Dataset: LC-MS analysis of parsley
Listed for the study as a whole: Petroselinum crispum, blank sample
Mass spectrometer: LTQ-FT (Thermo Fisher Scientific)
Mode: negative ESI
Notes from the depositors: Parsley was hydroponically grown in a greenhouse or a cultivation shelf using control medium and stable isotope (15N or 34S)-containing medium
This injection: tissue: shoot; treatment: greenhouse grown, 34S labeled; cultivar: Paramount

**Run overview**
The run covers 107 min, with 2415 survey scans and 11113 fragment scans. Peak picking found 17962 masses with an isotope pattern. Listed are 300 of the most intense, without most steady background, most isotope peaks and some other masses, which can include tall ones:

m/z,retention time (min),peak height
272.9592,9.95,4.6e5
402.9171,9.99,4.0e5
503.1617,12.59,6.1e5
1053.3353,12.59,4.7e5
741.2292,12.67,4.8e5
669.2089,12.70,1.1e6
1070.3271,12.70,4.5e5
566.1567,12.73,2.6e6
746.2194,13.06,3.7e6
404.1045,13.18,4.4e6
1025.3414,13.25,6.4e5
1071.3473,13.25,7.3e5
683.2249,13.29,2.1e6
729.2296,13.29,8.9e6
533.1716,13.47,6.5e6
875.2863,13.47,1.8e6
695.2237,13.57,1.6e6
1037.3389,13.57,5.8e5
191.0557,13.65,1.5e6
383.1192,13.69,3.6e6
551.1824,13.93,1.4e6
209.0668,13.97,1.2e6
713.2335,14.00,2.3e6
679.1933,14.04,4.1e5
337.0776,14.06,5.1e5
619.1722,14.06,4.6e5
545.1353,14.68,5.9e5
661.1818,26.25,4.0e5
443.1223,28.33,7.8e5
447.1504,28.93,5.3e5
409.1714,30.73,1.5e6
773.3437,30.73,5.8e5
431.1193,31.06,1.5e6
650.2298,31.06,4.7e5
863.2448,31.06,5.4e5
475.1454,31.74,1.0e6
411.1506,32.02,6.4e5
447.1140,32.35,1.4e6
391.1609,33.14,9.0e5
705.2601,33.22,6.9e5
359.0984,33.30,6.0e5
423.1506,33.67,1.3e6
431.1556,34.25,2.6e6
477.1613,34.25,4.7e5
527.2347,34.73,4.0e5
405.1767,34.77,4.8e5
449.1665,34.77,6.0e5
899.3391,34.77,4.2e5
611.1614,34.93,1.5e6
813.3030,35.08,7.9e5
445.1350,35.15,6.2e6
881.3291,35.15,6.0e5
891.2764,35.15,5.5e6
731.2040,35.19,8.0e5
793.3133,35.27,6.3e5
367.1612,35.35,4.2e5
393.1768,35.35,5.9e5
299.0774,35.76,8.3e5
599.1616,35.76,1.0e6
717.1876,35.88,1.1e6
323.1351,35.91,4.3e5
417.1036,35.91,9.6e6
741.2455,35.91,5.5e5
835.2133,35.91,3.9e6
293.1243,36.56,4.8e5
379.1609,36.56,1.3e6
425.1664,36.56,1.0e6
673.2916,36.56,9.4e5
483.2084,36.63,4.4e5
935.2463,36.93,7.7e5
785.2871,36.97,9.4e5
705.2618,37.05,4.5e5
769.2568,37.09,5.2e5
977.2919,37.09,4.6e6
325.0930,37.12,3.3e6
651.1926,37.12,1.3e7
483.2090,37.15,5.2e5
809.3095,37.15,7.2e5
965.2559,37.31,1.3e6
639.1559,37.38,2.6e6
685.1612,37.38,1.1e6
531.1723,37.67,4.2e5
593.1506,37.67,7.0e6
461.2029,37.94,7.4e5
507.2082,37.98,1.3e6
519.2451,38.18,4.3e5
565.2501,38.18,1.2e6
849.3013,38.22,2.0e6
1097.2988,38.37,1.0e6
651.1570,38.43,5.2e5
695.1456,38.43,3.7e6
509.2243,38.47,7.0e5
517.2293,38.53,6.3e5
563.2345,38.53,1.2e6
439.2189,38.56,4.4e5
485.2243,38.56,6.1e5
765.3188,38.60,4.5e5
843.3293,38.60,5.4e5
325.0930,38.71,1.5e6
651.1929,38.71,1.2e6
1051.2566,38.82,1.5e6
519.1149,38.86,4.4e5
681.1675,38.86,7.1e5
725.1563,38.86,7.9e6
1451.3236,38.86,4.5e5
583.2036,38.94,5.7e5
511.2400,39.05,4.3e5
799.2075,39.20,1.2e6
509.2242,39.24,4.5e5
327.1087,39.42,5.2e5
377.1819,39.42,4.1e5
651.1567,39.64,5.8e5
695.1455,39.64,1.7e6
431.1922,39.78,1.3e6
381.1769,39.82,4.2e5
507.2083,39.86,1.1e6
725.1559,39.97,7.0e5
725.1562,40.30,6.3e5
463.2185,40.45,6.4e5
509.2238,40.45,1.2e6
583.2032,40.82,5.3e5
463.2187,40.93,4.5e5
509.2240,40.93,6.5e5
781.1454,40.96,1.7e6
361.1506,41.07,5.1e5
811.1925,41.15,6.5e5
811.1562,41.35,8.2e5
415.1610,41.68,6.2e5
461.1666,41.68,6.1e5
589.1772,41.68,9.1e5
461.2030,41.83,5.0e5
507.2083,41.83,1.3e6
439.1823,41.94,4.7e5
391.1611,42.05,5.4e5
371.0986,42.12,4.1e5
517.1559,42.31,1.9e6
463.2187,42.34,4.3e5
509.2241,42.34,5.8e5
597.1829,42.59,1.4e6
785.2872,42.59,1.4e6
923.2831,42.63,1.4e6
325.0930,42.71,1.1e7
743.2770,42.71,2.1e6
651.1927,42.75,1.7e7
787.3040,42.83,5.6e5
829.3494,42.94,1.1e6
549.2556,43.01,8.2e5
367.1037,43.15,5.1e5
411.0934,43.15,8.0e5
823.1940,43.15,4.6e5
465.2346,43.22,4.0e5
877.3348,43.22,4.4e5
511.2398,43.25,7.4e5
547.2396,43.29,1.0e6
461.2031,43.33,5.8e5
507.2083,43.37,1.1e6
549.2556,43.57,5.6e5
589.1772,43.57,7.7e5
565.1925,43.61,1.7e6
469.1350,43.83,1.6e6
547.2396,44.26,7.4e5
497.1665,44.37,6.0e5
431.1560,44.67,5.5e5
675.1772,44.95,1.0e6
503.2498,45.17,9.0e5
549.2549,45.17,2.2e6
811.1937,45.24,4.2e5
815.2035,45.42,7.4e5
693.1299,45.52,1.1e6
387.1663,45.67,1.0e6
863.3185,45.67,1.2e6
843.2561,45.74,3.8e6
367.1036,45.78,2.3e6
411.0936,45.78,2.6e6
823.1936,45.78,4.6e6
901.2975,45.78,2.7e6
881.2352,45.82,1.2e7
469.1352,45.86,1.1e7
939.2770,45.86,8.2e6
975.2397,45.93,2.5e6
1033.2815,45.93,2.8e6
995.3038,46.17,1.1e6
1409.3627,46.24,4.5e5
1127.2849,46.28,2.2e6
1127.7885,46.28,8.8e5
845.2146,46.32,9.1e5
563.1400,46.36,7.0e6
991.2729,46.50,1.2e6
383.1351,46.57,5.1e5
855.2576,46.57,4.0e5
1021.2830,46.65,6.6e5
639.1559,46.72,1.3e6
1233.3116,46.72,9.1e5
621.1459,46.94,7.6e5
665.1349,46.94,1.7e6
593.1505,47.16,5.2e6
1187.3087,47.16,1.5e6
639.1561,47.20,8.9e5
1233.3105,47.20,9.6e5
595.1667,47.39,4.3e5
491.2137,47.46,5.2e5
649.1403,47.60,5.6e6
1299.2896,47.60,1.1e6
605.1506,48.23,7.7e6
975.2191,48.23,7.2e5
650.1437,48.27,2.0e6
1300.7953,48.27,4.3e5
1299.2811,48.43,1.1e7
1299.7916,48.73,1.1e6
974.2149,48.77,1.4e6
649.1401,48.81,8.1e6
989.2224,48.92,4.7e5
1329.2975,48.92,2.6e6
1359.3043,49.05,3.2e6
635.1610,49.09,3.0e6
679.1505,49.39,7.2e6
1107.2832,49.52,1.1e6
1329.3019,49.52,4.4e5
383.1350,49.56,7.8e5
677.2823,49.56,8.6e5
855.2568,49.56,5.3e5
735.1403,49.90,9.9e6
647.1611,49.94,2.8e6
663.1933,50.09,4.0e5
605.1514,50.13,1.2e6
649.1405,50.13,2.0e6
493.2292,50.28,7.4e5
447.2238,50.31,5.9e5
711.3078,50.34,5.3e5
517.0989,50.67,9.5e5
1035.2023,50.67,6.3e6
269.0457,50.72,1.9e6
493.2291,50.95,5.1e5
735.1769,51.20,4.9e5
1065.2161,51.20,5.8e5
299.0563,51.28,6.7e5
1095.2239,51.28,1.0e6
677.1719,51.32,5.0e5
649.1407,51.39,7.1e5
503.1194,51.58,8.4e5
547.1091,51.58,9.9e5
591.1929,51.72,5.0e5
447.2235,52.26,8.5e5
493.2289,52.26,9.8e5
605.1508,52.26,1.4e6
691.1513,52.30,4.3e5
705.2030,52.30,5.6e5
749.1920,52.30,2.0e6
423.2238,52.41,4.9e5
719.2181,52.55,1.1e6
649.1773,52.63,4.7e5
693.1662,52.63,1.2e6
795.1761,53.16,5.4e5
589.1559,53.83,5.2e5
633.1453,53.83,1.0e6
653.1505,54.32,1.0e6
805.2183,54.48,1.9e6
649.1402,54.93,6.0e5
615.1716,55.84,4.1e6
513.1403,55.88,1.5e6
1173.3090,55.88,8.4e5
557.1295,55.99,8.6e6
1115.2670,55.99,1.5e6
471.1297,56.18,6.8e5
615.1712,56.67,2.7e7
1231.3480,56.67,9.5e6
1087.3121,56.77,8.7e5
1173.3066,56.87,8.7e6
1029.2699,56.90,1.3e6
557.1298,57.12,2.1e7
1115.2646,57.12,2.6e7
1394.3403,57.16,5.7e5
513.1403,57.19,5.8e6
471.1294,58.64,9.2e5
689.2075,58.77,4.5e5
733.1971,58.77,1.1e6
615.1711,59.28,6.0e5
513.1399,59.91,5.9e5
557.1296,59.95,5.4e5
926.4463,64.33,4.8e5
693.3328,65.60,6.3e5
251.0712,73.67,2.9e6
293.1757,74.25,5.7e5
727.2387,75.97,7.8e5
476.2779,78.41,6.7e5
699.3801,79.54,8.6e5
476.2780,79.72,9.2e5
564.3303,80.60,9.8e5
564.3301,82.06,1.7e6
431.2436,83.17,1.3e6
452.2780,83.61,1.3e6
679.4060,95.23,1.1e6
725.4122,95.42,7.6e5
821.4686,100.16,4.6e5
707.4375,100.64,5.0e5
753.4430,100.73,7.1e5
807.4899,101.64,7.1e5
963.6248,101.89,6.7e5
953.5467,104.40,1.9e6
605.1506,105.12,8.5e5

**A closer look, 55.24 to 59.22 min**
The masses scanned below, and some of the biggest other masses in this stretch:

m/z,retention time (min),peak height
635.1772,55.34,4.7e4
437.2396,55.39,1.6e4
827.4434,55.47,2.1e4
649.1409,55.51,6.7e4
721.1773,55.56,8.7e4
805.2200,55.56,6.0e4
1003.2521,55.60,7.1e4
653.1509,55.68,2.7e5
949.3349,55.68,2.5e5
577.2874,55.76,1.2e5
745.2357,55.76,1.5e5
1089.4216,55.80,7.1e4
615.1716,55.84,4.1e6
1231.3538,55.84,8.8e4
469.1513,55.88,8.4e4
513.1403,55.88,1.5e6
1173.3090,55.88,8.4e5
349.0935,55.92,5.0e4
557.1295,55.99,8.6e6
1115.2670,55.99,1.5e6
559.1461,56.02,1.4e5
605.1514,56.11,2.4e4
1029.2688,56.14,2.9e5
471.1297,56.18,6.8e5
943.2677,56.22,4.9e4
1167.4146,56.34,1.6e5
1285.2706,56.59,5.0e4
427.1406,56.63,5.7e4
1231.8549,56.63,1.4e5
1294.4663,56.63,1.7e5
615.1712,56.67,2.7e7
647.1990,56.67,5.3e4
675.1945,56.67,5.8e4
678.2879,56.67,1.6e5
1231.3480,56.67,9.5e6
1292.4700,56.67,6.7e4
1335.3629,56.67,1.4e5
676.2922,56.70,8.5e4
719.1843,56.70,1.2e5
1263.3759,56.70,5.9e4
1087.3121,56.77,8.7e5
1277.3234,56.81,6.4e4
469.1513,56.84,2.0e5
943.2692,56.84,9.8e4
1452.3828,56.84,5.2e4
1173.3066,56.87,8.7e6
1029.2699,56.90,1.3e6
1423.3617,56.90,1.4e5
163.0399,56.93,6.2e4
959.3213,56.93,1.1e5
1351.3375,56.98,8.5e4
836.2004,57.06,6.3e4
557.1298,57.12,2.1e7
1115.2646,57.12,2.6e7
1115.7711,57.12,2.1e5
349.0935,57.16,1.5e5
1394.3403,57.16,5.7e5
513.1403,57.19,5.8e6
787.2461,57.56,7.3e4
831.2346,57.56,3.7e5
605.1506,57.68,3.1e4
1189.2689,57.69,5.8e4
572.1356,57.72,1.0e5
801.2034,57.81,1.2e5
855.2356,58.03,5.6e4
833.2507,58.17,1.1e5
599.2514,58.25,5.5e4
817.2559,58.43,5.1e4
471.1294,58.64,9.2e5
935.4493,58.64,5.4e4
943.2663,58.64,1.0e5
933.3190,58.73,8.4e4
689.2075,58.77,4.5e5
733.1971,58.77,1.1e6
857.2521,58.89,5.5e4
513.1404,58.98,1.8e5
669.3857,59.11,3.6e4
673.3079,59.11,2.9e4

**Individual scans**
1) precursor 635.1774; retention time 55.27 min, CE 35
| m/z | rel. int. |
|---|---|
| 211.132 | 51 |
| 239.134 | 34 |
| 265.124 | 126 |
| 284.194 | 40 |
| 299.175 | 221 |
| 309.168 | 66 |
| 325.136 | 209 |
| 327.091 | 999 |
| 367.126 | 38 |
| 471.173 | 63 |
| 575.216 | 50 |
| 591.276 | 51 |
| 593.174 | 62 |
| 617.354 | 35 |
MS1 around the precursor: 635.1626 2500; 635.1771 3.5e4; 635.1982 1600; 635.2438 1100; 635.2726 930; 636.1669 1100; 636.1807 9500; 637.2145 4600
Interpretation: Unknown.

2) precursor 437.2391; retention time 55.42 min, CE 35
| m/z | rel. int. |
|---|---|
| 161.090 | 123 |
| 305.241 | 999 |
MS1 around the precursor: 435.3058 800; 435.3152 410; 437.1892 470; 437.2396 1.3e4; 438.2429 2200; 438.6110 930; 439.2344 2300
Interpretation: Tentative composition C20H37O10-. This scan alone may not settle the call. Some main peaks are unassigned, so the spectrum may be mixed.

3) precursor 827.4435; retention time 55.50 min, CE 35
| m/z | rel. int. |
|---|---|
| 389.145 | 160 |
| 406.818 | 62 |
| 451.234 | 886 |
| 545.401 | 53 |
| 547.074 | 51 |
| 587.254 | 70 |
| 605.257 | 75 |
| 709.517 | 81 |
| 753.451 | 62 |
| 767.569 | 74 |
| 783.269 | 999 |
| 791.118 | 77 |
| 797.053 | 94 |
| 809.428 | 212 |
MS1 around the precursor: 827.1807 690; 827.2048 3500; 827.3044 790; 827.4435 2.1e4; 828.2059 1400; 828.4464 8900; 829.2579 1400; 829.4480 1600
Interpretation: Tentative composition C42H67O16-.

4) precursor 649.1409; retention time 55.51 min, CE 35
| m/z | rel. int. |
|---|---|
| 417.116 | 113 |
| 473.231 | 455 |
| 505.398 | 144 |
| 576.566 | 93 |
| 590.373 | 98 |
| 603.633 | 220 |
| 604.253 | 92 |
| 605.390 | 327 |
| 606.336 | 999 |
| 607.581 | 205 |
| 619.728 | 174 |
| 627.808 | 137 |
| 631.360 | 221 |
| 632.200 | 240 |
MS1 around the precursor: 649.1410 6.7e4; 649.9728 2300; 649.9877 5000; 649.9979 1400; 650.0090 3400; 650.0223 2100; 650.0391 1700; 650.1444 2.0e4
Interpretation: Tentative composition C29H29O17-. Some main peaks are unassigned, so the spectrum may be mixed.

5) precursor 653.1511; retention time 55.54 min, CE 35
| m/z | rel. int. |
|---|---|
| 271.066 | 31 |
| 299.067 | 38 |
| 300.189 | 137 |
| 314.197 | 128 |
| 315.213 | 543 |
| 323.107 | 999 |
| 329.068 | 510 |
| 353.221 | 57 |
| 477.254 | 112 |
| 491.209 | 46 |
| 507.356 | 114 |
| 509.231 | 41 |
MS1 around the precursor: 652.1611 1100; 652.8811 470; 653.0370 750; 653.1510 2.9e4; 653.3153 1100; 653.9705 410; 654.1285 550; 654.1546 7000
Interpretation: Tentative composition C32H29O15-.
Assigned peaks: 329.068: C17H13O7-; 323.107: C23H15O2-; 300.189: C23H24-•

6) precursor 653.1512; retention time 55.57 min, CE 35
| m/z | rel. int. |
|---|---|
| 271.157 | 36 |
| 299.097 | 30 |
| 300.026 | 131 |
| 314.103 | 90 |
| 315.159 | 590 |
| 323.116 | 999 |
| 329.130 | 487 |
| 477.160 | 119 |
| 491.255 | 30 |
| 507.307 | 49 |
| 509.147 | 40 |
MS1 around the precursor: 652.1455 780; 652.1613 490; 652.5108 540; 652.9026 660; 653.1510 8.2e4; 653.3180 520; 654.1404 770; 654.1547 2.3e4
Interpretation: Tentative formulas, best first: C24H35N2O15P2- 0.22.

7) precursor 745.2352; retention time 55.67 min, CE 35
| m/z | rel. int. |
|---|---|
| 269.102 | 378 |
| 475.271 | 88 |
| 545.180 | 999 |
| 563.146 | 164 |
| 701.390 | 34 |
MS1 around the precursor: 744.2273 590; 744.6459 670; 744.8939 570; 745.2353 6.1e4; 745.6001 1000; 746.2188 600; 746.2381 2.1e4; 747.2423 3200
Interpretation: Tentative formulas, best first: C37H37N4O13- 0.17.

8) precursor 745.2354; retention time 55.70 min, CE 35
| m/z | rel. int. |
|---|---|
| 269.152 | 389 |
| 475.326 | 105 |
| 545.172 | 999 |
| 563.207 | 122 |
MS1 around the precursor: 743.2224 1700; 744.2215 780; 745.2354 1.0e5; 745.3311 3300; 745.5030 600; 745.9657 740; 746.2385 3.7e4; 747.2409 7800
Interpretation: Tentative formulas, best first: C28H47N2O17P2- 0.30.

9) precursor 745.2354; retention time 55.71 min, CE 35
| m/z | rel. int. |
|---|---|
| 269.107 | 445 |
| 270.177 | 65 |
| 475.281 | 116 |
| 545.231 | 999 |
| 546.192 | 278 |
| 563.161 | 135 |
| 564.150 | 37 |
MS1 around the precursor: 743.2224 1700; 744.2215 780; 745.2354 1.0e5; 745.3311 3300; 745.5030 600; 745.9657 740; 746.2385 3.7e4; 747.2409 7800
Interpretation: Tentative formulas, best first: C28H47N2O17P2- 0.11.

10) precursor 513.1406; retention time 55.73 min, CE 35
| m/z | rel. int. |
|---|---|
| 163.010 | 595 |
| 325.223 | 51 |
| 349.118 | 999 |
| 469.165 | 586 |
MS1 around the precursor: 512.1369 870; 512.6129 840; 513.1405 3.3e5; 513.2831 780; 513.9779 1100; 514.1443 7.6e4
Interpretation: No annotation.

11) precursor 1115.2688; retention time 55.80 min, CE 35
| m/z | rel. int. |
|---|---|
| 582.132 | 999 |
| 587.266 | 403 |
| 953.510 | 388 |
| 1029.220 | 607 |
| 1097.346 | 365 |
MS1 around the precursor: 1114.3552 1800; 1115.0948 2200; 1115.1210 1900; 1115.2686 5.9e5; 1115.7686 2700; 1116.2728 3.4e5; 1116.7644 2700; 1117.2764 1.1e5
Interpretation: Tentative composition C54H51O26-. This scan alone may not settle the call. Some main peaks are unassigned, so the spectrum may be mixed.

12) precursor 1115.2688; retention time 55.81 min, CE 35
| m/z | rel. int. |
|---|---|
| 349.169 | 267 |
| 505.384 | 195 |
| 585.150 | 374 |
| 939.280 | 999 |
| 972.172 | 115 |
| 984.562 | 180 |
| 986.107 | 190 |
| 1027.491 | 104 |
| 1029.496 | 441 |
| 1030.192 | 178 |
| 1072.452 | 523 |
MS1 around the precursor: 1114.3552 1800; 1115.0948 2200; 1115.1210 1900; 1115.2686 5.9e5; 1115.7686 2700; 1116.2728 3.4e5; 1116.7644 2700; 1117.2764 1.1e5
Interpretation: Tentative composition C54H51O26-. This scan alone may not settle the call. Some main peaks are unassigned, so the spectrum may be mixed.

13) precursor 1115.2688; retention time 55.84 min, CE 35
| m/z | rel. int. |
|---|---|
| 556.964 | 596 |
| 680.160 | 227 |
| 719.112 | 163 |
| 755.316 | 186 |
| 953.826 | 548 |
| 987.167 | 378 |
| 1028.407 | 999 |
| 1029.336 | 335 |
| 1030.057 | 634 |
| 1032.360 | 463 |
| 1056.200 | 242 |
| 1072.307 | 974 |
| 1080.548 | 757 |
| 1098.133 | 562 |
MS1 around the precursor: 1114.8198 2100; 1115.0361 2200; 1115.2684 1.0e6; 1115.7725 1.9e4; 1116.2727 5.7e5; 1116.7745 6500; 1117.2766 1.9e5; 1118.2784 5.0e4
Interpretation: Tentative composition C54H51O26-. This scan alone may not settle the call. Some main peaks are unassigned, so the spectrum may be mixed.

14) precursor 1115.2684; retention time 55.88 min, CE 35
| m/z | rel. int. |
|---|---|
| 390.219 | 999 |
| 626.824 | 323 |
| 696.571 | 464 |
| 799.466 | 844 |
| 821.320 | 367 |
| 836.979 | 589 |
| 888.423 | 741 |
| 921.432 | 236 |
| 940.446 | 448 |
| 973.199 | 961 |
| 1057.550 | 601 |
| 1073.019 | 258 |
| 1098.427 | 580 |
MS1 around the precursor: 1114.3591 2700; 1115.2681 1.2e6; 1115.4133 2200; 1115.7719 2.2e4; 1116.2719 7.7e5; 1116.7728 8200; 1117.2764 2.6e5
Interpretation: Tentative composition C54H51O26-. This scan alone may not settle the call. Some main peaks are unassigned, so the spectrum may be mixed.

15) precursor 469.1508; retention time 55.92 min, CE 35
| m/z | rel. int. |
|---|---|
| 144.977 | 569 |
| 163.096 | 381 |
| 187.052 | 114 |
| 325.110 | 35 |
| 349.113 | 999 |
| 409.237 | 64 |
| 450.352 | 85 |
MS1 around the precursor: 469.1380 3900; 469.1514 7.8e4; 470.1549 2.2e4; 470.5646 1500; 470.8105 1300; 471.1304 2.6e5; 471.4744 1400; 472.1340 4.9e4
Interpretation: Tentative formulas, best first: C24H23F2N4O2S- 0.40.

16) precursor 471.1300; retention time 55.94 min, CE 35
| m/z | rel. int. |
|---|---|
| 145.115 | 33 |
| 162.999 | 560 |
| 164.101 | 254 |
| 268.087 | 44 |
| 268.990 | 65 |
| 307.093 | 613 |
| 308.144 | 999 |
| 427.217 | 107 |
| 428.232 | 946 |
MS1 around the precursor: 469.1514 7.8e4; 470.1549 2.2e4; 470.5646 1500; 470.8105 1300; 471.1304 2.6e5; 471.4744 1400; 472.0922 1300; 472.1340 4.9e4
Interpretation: Ion formula C24H23O10-; adduct and structure open. This scan alone may not settle the call. Some main peaks are unassigned, so the spectrum may be mixed.

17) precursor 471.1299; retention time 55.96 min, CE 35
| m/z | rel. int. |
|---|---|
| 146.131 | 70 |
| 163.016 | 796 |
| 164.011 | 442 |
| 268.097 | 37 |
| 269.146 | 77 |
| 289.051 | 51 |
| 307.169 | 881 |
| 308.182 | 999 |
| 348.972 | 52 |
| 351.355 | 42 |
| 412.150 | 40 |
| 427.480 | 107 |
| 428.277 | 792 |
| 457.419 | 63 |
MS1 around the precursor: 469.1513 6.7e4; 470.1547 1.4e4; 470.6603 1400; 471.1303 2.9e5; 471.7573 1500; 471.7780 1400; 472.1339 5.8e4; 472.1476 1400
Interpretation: Ion formula C24H23O10-; adduct and structure open. This scan alone may not settle the call. Some main peaks are unassigned, so the spectrum may be mixed.

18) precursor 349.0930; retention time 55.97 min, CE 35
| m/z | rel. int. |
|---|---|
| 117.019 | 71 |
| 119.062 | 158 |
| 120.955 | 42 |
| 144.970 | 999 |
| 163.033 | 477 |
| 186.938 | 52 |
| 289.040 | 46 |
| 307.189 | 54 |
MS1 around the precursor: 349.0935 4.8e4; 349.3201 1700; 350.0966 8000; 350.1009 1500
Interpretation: Tentative formulas, best first: C9H23N2O8P2- 0.28.

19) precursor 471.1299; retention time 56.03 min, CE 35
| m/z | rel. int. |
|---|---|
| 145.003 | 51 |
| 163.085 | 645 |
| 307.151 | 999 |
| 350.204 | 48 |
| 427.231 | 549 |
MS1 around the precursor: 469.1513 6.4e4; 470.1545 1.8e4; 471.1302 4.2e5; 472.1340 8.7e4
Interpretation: Ion formula C24H23O10-; adduct and structure open. This scan alone may not settle the call. Some main peaks are unassigned, so the spectrum may be mixed.

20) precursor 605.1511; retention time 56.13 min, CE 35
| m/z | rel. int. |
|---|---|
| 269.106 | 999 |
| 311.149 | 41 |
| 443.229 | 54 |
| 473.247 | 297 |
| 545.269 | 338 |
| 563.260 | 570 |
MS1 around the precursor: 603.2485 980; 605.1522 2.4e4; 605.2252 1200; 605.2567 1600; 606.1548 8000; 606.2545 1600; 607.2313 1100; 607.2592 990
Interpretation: Tentative composition C28H29O15-. This scan alone may not settle the call. Some main peaks are unassigned, so the spectrum may be mixed.

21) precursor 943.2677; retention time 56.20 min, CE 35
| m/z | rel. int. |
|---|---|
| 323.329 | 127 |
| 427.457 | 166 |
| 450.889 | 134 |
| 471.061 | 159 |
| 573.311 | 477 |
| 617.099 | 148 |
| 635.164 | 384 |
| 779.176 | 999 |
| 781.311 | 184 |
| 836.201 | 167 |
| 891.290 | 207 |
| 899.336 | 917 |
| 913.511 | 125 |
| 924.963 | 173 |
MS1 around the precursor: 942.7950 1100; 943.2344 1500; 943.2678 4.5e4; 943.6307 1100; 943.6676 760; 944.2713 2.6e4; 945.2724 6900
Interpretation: Tentative composition C48H47O20-. Some main peaks are unassigned, so the spectrum may be mixed.

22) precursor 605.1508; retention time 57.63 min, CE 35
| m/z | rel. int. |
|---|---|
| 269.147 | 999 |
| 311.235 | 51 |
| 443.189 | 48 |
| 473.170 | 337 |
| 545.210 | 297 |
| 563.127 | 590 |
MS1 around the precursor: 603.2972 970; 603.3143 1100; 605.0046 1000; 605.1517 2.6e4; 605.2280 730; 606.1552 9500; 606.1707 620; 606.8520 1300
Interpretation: Tentative composition C28H29O15-. This scan alone may not settle the call. Some main peaks are unassigned, so the spectrum may be mixed.

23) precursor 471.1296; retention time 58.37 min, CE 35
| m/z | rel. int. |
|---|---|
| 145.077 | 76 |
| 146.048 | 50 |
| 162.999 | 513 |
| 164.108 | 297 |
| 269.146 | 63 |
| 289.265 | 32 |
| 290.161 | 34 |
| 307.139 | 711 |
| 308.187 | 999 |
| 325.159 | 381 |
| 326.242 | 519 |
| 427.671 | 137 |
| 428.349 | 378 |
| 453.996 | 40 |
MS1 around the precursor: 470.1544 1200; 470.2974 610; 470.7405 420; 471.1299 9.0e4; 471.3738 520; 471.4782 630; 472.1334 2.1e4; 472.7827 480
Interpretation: No confident match or formula.

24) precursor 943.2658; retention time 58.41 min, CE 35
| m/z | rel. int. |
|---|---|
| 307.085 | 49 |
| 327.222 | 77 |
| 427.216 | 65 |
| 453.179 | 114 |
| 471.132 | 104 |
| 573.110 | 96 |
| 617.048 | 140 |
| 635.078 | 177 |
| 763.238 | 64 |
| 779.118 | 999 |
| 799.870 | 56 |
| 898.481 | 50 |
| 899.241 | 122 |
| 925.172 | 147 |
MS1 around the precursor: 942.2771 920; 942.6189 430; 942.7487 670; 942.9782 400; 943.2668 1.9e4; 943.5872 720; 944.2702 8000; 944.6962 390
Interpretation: Tentative composition C48H47O20-. This scan alone may not settle the call. Some main peaks are unassigned, so the spectrum may be mixed.

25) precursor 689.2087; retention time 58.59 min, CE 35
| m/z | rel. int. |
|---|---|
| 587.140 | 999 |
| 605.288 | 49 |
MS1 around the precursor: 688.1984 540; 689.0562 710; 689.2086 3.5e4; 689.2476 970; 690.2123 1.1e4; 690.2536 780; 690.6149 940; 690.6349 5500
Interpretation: Tentative composition C33H37O16-. This scan alone may not settle the call.
Assigned peaks: 587.140: C28H27O14-

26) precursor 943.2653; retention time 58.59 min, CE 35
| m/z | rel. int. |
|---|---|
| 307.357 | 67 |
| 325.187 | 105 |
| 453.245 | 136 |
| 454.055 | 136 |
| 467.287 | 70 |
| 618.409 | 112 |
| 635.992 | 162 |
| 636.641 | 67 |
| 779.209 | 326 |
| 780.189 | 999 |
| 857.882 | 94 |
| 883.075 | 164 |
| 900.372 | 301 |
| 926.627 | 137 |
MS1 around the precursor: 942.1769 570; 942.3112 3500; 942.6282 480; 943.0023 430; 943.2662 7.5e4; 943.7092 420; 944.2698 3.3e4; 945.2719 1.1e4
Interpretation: Tentative composition C48H47O20-. This scan alone may not settle the call.
Assigned peaks: 780.189: C38H36O18-•; 454.055: C22H14O11-•; 453.245: C31H33O3-; 325.187: C14H29O8-

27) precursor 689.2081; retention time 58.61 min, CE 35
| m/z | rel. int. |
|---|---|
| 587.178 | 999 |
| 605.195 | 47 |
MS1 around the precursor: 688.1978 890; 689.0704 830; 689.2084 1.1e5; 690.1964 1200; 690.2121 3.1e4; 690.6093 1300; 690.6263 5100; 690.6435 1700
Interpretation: Tentative composition C33H37O16-. This scan alone may not settle the call.
Assigned peaks: 587.178: C29H31O13-

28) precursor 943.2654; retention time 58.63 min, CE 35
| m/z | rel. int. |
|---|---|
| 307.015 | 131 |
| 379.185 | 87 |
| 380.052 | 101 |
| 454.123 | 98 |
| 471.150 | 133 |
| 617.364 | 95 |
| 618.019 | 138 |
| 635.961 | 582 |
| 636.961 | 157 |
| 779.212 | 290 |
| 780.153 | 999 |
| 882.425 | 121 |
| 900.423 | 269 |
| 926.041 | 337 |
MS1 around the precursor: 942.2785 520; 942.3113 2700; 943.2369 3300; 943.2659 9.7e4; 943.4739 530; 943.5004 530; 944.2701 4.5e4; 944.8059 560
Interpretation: Tentative composition C48H47O20-. This scan alone may not settle the call.

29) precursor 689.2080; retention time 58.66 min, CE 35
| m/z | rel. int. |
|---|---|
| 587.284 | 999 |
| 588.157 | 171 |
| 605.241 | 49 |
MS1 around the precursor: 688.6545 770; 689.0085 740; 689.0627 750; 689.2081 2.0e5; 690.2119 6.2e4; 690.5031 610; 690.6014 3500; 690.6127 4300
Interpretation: Tentative composition C33H37O16-. This scan alone may not settle the call. Some main peaks are unassigned, so the spectrum may be mixed.

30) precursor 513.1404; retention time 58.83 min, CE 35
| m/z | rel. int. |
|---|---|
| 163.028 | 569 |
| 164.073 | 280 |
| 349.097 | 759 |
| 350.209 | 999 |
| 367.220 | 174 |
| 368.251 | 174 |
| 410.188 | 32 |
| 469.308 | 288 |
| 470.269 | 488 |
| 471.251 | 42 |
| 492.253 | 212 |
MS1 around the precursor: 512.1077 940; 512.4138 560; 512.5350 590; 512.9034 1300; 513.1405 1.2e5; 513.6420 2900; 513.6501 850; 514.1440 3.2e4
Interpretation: Ion formula C26H25O11-; adduct and structure open. This scan alone may not settle the call. Some main peaks are unassigned, so the spectrum may be mixed.

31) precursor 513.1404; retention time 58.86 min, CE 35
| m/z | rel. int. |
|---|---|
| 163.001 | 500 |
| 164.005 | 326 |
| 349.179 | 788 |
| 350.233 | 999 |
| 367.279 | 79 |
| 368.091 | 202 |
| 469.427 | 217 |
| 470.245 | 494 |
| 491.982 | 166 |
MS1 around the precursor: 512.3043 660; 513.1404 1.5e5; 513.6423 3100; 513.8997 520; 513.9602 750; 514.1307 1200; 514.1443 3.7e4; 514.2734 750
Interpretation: Ion formula C26H25O11-; adduct and structure open. This scan alone may not settle the call. Some main peaks are unassigned, so the spectrum may be mixed.

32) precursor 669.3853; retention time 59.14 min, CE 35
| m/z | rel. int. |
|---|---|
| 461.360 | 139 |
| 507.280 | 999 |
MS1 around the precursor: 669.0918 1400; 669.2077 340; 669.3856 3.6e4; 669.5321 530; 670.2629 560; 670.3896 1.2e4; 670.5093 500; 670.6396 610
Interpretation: Tentative composition C35H57O12-.
Candidates for C35H58O12 [M-H]-, with the chance of each: 44% Pentamycin, CCCCCC(O)C1C(=O)OC(C)C(O)C=CC=CC=CC=CC=C(C)C(O)C(O)C(O)CC(O)CC(O)CC(O)CC(O)CC1O; 56% other
Assigned peaks: 507.280: C24H43O11-

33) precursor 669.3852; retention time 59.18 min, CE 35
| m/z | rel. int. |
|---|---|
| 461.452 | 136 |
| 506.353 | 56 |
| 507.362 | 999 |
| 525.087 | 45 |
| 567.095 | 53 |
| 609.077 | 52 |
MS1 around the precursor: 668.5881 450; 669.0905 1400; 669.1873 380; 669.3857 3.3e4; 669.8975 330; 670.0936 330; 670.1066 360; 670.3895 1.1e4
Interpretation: Tentative composition C35H57O12-. This scan alone may not settle the call. Some main peaks are unassigned, so the spectrum may be mixed.

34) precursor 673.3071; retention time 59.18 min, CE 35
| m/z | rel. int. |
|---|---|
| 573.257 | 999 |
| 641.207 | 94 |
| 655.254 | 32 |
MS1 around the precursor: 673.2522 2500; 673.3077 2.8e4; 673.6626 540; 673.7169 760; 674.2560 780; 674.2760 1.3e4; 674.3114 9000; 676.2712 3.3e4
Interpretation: Tentative formulas, best first: C32H49O15- 0.70. Top candidate: [M-H]- of C32H50O15.

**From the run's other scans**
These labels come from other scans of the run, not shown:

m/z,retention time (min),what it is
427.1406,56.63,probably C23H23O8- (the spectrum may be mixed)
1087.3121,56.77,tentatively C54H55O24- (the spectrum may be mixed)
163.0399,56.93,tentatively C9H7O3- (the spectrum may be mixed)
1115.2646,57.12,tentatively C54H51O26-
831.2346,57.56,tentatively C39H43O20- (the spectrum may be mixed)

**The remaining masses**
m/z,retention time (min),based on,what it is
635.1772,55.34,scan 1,not assigned
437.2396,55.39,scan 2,tentatively C20H37O10- (the spectrum may be mixed)
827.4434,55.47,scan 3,tentatively C42H67O16-
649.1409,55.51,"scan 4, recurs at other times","tentatively C29H29O17- (the spectrum may be mixed) (perhaps background, or a peak's tail)"
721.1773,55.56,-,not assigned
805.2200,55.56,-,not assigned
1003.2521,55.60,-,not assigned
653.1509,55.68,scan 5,tentatively C32H29O15-
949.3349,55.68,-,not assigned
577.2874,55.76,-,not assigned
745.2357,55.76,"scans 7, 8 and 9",not assigned
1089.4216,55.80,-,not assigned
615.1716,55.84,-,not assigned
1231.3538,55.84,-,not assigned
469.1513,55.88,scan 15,not assigned
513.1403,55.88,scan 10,not assigned
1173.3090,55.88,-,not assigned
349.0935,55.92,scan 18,not assigned
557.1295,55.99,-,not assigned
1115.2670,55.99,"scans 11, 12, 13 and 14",tentatively C54H51O26- (the spectrum may be mixed)
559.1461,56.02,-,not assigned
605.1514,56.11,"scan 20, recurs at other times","tentatively C28H29O15- (the spectrum may be mixed) (perhaps background, or a peak's tail)"
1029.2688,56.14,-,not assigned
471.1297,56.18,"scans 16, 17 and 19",probably C24H23O10- (the spectrum may be mixed)
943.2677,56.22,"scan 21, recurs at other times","tentatively C48H47O20- (the spectrum may be mixed) (perhaps background, or a peak's tail)"
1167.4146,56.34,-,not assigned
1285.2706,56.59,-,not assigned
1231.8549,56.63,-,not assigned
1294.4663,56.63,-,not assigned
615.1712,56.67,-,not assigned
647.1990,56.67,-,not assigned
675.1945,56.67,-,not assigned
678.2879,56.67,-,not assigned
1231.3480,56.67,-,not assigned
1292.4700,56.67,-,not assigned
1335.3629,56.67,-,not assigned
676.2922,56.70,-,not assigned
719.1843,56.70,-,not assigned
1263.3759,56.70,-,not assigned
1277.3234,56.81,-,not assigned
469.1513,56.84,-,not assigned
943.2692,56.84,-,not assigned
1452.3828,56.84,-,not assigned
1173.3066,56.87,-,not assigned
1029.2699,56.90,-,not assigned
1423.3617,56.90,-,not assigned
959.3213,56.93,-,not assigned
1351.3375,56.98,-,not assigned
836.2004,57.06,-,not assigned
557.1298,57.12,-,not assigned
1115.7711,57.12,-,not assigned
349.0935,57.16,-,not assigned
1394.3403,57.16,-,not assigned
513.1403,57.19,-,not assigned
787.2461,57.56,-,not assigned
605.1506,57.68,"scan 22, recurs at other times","tentatively C28H29O15- (the spectrum may be mixed) (perhaps background, or a peak's tail)"
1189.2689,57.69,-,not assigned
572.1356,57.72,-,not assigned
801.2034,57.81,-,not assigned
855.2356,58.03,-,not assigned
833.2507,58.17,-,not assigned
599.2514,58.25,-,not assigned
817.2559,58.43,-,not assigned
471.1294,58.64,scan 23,not assigned
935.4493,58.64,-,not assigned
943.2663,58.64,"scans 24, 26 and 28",tentatively C48H47O20- (the spectrum may be mixed)
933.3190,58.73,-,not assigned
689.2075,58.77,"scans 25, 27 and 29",tentatively C33H37O16-
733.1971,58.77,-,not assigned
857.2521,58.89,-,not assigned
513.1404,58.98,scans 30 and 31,probably C26H25O11- (the spectrum may be mixed)
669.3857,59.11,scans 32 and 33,tentatively C35H57O12-
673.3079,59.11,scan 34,not assigned